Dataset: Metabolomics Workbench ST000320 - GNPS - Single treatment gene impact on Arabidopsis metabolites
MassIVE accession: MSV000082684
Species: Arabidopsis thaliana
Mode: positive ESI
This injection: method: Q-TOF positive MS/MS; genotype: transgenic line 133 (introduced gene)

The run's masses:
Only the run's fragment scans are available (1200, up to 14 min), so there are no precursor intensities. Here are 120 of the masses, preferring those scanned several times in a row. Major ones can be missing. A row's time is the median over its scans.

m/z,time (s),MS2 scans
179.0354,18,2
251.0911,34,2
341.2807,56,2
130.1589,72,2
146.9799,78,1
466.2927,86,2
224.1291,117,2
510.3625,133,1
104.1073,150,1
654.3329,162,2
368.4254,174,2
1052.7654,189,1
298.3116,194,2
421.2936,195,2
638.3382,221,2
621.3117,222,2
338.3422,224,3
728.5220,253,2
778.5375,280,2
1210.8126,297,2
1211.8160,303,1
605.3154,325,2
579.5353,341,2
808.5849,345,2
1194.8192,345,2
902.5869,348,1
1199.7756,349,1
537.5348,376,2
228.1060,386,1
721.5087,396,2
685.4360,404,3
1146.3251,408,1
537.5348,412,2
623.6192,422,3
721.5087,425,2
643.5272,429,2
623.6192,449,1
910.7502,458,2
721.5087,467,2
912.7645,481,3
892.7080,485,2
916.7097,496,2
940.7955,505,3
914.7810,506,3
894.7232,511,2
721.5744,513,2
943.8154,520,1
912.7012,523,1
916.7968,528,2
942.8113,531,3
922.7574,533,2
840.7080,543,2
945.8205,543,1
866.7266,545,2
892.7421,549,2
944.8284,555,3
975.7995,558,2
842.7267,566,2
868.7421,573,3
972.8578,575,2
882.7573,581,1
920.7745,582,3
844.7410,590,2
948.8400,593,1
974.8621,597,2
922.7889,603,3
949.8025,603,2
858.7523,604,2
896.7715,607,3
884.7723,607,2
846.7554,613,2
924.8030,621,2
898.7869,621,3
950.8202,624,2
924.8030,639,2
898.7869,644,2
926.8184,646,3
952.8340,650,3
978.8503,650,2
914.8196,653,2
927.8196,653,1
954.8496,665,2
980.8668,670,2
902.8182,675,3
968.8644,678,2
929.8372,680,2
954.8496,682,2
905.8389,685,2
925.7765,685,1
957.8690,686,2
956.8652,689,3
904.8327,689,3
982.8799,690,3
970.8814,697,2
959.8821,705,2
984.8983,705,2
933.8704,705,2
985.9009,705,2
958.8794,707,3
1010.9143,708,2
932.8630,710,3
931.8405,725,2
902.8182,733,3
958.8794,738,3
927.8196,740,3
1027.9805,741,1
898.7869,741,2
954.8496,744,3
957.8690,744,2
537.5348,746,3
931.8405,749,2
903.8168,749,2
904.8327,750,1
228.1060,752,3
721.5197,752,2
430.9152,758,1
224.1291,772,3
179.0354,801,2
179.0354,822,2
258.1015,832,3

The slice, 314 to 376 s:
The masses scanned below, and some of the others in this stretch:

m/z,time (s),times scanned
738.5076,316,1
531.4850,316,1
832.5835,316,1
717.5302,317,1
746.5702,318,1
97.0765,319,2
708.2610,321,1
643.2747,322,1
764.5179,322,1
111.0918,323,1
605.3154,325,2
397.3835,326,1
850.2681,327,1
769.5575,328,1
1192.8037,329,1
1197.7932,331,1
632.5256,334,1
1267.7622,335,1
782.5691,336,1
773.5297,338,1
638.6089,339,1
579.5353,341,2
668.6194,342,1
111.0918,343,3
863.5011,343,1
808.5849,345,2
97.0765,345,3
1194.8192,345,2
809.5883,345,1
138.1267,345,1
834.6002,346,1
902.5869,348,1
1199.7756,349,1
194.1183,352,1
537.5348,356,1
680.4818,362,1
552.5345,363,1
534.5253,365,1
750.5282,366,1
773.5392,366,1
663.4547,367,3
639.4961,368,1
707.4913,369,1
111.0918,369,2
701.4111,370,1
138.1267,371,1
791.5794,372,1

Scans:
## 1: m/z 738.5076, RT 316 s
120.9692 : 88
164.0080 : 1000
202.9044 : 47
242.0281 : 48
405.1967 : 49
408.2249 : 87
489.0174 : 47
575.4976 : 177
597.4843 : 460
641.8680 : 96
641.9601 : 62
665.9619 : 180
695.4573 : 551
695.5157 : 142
Probably PE 34:2, C39H74NO8P, as [M+Na]+.
Assigned peaks:
  120.9692: C2H2O4P+
  164.0080: C2H8NNaO4P+
  408.2249: C20H36NNaO4P+
  575.4976: C35H68NaO4+

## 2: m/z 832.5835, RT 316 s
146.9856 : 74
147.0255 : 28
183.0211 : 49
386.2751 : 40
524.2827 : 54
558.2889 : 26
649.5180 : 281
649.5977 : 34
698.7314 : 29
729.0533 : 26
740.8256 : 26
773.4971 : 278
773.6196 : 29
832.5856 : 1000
A weak lead: PC 38:4, C46H84NO8P, [M+Na]+.
Assigned peaks:
  147.0255: C3H8NaO5+
  183.0211: C8H8O3P+
  832.5856: precursor

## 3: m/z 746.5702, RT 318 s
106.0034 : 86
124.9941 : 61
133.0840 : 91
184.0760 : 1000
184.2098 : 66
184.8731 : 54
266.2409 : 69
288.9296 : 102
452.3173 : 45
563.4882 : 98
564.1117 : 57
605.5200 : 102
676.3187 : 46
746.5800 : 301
[M+H]+ of PC 33:1, C41H80NO8P.
Assigned peaks:
  184.0760: C12H10NO+

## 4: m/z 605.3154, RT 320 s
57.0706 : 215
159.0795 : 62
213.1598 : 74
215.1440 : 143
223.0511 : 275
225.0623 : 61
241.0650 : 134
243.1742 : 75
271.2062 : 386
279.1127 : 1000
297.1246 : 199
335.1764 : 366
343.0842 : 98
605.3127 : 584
Level 3: C33H50O6P2 | [M+H]+ | Bis (2,4-di-tert-butylphenyl) pentaerythritol diphosphite or isomer | CC(C)(C)c1ccc(OP2OCC3(CO2)COP(Oc2ccc(C(C)(C)C)cc2C(C)(C)C)OC3)c(C(C)(C)C)c1.
Assigned peaks:
  159.0795: C11H11O+
  223.0511: C11H12O3P+
  243.1742: C17H23O+
  271.2062: C19H27O+
  335.1764: C19H28O3P+
  605.3127: precursor

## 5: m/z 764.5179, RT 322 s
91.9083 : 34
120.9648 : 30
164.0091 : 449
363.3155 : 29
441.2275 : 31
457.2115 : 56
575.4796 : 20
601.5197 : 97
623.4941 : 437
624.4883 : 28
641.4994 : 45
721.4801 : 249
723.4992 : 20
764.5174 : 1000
C41H76NNaO8P+; most likely C41H76NO8P as [M+Na]+. No structure assigned. This scan alone may not settle the call.
Assigned peaks:
  601.5197: C39H69O4+
  764.5174: precursor

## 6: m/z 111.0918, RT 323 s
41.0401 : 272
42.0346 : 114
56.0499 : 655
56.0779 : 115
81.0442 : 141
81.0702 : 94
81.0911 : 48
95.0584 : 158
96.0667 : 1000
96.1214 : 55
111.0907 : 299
Ion formula C6H11N2+; adduct and structure open. This scan alone may not settle the call. Much of the strong signal is not assigned to this ion.

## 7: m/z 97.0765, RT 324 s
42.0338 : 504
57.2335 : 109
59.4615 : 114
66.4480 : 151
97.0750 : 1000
C5H9N2+; most likely C5H8N2 as [M+H]+. No structure assigned. This scan alone may not settle the call.
Assigned peaks:
  42.0338: C2H4N+ (loss of C3H5N)
  97.0750: precursor
Structure candidates, most likely first:
  1,2-Dimethylimidazole, Cc1nccn1C as [M+H]+ 35%
  1,3-dimethylimidazolium, Cn1cc[n+](C)c1 as [M]+ 3%
  none of these 62%

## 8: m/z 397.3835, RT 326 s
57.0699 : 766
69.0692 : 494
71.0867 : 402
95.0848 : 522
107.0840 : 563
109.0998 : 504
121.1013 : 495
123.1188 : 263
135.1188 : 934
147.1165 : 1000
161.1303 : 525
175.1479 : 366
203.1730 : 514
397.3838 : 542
Ion formula C29H49+; adduct and structure open.

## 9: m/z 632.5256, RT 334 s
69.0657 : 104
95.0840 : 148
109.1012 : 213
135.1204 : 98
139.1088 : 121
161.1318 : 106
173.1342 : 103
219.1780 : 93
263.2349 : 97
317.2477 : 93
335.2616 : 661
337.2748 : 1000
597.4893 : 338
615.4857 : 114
Ion formula C39H70NO5+; adduct and structure open. Class: Glycerolipids.
Assigned peaks:
  109.1012: C8H13+
  161.1318: C12H17+
  317.2477: C21H33O2+
  335.2616: C24H33N+•
  337.2748: C24H35N+•

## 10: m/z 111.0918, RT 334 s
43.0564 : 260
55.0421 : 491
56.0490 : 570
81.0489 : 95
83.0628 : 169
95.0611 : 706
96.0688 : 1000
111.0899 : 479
Ion formula C6H11N2+; adduct and structure open. Class: Azoles. This scan alone may not settle the call.
Assigned peaks:
  56.0490: C3H6N+ (loss of C3H5N)
  95.0611: C5H7N2+ (loss of CH4)

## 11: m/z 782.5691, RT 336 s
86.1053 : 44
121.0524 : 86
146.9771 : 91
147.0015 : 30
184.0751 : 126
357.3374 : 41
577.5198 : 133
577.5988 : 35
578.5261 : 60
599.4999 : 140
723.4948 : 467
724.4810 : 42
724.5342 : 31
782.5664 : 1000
Probably PC 34:1, C42H82NO8P, as [M+Na]+.
Assigned peaks:
  121.0524: C7H7NO+•
  184.0751: C12H10NO+
  723.4948: C39H73NaO8P+ (loss of C3H9N)
  782.5664: precursor

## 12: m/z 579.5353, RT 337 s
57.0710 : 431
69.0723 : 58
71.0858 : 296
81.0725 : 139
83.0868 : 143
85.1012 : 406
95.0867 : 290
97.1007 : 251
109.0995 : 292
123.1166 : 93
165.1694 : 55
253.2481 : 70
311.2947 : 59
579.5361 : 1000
Low-mass fragments fit 123.1166 C9H15+, 97.1007 C7H13+, 85.1012 C6H13+, 71.0858 C5H11+.

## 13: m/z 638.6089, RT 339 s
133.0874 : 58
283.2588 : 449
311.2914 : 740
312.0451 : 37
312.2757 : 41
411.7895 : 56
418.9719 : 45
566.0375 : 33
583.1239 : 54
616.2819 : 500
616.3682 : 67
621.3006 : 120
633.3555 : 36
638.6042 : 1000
Ion formula C40H80NO4+; adduct and structure open.

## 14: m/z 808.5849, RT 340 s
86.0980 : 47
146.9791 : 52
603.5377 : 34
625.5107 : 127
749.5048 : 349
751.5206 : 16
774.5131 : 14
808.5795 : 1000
Best ion formula, uncertain: C44H84NNaO8P+. Class: Glycerophospholipids.
Assigned peaks:
  749.5048: C41H75NaO8P+ (loss of C3H9N)
  751.5206: C41H77NaO8P+ (loss of C3H7N)
  808.5795: precursor

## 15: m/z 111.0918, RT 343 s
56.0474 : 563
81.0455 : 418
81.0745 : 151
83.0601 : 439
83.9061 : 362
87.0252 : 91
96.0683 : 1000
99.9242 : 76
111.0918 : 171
Ion formula C6H11N2+; adduct and structure open. Class: Azoles.
Assigned peaks:
  81.0455: C4H5N2+ (loss of C2H6)
  83.0601: C4H7N2+ (loss of C2H4)
  111.0918: precursor

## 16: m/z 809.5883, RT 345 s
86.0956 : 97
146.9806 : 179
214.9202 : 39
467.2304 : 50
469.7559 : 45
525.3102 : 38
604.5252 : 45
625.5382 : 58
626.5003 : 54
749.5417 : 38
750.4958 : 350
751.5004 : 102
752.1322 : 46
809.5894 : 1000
Best ion formula, uncertain: C44H84NNaO8P+. What was isolated is the M+1 isotope of that ion.

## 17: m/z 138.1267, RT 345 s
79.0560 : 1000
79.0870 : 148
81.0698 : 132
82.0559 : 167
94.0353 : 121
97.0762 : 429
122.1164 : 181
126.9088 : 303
Low-mass fragments fit 81.0698 C6H9+.

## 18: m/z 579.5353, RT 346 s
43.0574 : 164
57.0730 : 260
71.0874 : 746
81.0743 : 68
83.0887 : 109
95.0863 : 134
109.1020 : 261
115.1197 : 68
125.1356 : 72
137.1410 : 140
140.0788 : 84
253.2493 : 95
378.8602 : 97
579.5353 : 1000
Ion formula C37H71O4+; adduct and structure open. This scan alone may not settle the call. Much of the strong signal is not assigned to this ion.

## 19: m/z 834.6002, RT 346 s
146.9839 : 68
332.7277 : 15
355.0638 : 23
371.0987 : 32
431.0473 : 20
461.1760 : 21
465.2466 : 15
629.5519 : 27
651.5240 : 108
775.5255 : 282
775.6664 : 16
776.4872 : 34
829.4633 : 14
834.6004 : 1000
C46H86NNaO8P+; most likely C46H86NO8P as [M+Na]+. No structure assigned. Class: Glycerophospholipids.
Assigned peaks:
  146.9839: C4H4O4P+
  775.5255: C43H77NaO8P+ (loss of C3H9N)
  834.6004: precursor

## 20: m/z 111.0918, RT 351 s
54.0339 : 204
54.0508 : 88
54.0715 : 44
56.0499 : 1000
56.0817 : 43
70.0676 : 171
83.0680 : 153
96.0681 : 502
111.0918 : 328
Ion formula C6H11N2+; adduct and structure open.
Assigned peaks:
  54.0339: C3H4N+ (loss of C3H7N)
  56.0499: C3H6N+ (loss of C3H5N)
  111.0918: precursor

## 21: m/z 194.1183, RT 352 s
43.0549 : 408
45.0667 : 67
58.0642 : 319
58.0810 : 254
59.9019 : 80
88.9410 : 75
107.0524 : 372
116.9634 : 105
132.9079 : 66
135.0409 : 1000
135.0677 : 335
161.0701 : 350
C11H16NO2+; most likely C11H15NO2 as [M+H]+. No structure assigned. Much of the strong signal is not assigned to this ion.

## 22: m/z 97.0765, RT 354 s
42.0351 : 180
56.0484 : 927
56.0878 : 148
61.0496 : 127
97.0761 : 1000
Ion formula C5H9N2+; adduct and structure open. This scan alone may not settle the call.
Assigned peaks:
  56.0484: C3H6N+ (loss of C2H3N)
  97.0761: precursor

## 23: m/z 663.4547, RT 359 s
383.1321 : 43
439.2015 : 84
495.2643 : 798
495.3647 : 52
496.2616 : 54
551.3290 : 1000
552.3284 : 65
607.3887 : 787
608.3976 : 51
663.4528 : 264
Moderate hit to Tris(2,4-di-tert-butylphenyl)phosphate, CC(C)(C)c1ccc(OP(=O)(Oc2ccc(C(C)(C)C)cc2C(C)(C)C)Oc2ccc(C(C)(C)C)cc2C(C)(C)C)c(C(C)(C)C)c1; C42H63O4P as [M+H]+. The formula is firmer than the structure. Compound class: Organic acids and derivatives / Organic phosphoric acids and derivatives.
Assigned peaks:
  439.2015: C26H32O4P+
  495.2643: C30H40O4P+
  551.3290: C34H48O4P+
  607.3887: C38H56O4P+ (loss of C4H8)
  663.4528: precursor

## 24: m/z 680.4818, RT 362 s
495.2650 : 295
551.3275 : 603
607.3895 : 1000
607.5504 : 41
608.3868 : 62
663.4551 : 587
[M+NH4]+ of C42H63O4P, probably Tris(2,4-di-tert-butylphenyl)phosphate, CC(C)(C)c1ccc(OP(=O)(Oc2ccc(C(C)(C)C)cc2C(C)(C)C)Oc2ccc(C(C)(C)C)cc2C(C)(C)C)c(C(C)(C)C)c1. Class: Organic phosphoric acids and derivatives.
Assigned peaks:
  495.2650: C30H40O4P+
  551.3275: C34H48O4P+
  607.3895: C38H56O4P+ (loss of C4H11N)
  608.3868: C37H55NO4P+ (loss of C5H12)
  663.4551: C42H64O4P+ (loss of NH3)
Structure candidates for C42H63O4P [M+NH4]+, most likely first:
  Tris(2,4-di-tert-butylphenyl)phosphate, CC(C)(C)c1ccc(OP(=O)(Oc2ccc(C(C)(C)C)cc2C(C)(C)C)Oc2ccc(C(C)(C)C)cc2C(C)(C)C)c(C(C)(C)C)c1 71%
  tris(3,5-ditert-butylphenyl) phosphate, CC(C)(C)c1cc(OP(=O)(Oc2cc(C(C)(C)C)cc(C(C)(C)C)c2)Oc2cc(C(C)(C)C)cc(C(C)(C)C)c2)cc(C(C)(C)C)c1 4%
  none of these 25%

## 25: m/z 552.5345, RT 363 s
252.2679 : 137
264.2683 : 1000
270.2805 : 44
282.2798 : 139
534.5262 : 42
[M+H]+ of Cer 18:1;O2/17:0, C35H69NO3 (rule-based lipid annotation).
Assigned peaks:
  252.2679: C17H34N+
  264.2683: C18H34N+
  282.2798: C18H36NO+

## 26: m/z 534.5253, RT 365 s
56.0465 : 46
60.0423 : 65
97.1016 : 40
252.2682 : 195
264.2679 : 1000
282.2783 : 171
Elutes with scan 25, and the two masses fit one molecule, C35H69NO3, as [M+H]+ there and [M+H-H2O]+ here. Fragments are those of a ceramide. Mass fits Cer 18:1;O2/17:0, C35H69NO3, as [M+H-H2O]+.
Assigned peaks:
  97.1016: C7H13+
  252.2682: C17H34N+
  264.2679: C18H34N+
  282.2783: C18H36NO+

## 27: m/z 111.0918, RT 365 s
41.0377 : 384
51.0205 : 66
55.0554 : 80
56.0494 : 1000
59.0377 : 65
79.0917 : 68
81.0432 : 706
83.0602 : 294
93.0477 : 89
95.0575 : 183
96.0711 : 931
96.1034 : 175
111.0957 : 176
Ion formula C6H11N2+; adduct and structure open. Much of the strong signal is not assigned to this ion.

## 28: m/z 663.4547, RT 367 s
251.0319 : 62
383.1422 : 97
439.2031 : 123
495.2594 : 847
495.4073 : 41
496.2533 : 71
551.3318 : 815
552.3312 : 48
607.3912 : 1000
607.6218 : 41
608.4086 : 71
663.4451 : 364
Ion formula C42H64O4P+; adduct and structure open. This scan alone may not settle the call.

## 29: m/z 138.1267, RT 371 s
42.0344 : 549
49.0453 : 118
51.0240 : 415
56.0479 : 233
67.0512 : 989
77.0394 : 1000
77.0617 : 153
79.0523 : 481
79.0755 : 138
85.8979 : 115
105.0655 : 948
Precursor loses C3H9N to 79.0523. Low-mass fragments fit 42.0344 C2H4N+.

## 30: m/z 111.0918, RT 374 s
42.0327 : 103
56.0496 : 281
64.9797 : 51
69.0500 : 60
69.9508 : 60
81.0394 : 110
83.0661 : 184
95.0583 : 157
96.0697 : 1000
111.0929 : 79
Ion formula C6H11N2+; adduct and structure open. This scan alone may not settle the call. Much of the strong signal is not assigned to this ion.

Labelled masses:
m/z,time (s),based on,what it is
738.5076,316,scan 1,"likely PE 34:2, C39H74NO8P [M+Na]+"
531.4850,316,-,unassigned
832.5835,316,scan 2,"tentatively PC 38:4, C46H84NO8P [M+Na]+"
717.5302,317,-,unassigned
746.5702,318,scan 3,"PC 33:1, C41H80NO8P [M+H]+"
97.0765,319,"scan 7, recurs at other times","probably C5H8N2 [M+H]+ (perhaps background, or a peak's tail)"
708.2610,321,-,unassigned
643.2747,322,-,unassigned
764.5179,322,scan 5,probably C41H76NO8P [M+Na]+
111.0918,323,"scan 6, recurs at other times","probably C6H11N2+ (the spectrum may be mixed) (perhaps background, or a peak's tail)"
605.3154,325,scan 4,"tentatively Bis (2,4-di-tert-butylphenyl) pentaerythritol diphosphite or an isomer, C33H50O6P2 [M+H]+, usually a lab contaminant"
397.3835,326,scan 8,probably C29H49+
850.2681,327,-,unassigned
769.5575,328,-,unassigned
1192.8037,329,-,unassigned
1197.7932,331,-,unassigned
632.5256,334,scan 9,C39H70NO5+
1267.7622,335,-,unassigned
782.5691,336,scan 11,"likely PC 34:1, C42H82NO8P [M+Na]+"
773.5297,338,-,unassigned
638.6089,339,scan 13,probably C40H80NO4+
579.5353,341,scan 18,probably C37H71O4+ (the spectrum may be mixed)
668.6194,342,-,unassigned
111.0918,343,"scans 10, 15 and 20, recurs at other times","probably C6H11N2+ (perhaps background, or a peak's tail)"
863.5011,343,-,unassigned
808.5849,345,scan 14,tentatively C44H84NNaO8P+
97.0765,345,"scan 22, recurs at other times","probably C5H9N2+ (perhaps background, or a peak's tail)"
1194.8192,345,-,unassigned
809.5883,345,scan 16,perhaps an isotope peak of C44H84NNaO8P+
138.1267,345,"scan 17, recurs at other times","unassigned (perhaps background, or a peak's tail)"
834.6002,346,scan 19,probably C46H86NO8P [M+Na]+
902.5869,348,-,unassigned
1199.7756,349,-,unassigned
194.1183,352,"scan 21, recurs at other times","probably C11H15NO2 [M+H]+ (the spectrum may be mixed) (perhaps background, or a peak's tail)"
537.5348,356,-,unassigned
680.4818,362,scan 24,"likely Tris(2,4-di-tert-butylphenyl)phosphate, C42H63O4P [M+NH4]+, usually a lab contaminant"
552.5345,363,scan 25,"Cer 18:1;O2/17:0, C35H69NO3 [M+H]+"
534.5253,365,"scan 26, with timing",probably [M+H-H2O]+ of the molecule that gives 552.5345 (Cer 18:1;O2/17:0)
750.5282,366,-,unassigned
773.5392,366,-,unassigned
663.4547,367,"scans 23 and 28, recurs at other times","tentatively Tris(2,4-di-tert-butylphenyl)phosphate or an isomer, C42H63O4P [M+H]+, usually a lab contaminant (perhaps background, or a peak's tail)"
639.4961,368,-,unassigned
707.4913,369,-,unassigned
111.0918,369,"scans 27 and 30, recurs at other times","probably C6H11N2+ (the spectrum may be mixed) (perhaps background, or a peak's tail)"
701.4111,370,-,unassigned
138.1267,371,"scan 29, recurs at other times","unassigned (perhaps background, or a peak's tail)"
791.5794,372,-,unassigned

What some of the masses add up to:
- At 363 s, 2 masses probably come from one molecule, Cer 18:1;O2/17:0 (C35H69NO3): 552.5345 [M+H]+ and 534.5253 [M+H-H2O]+.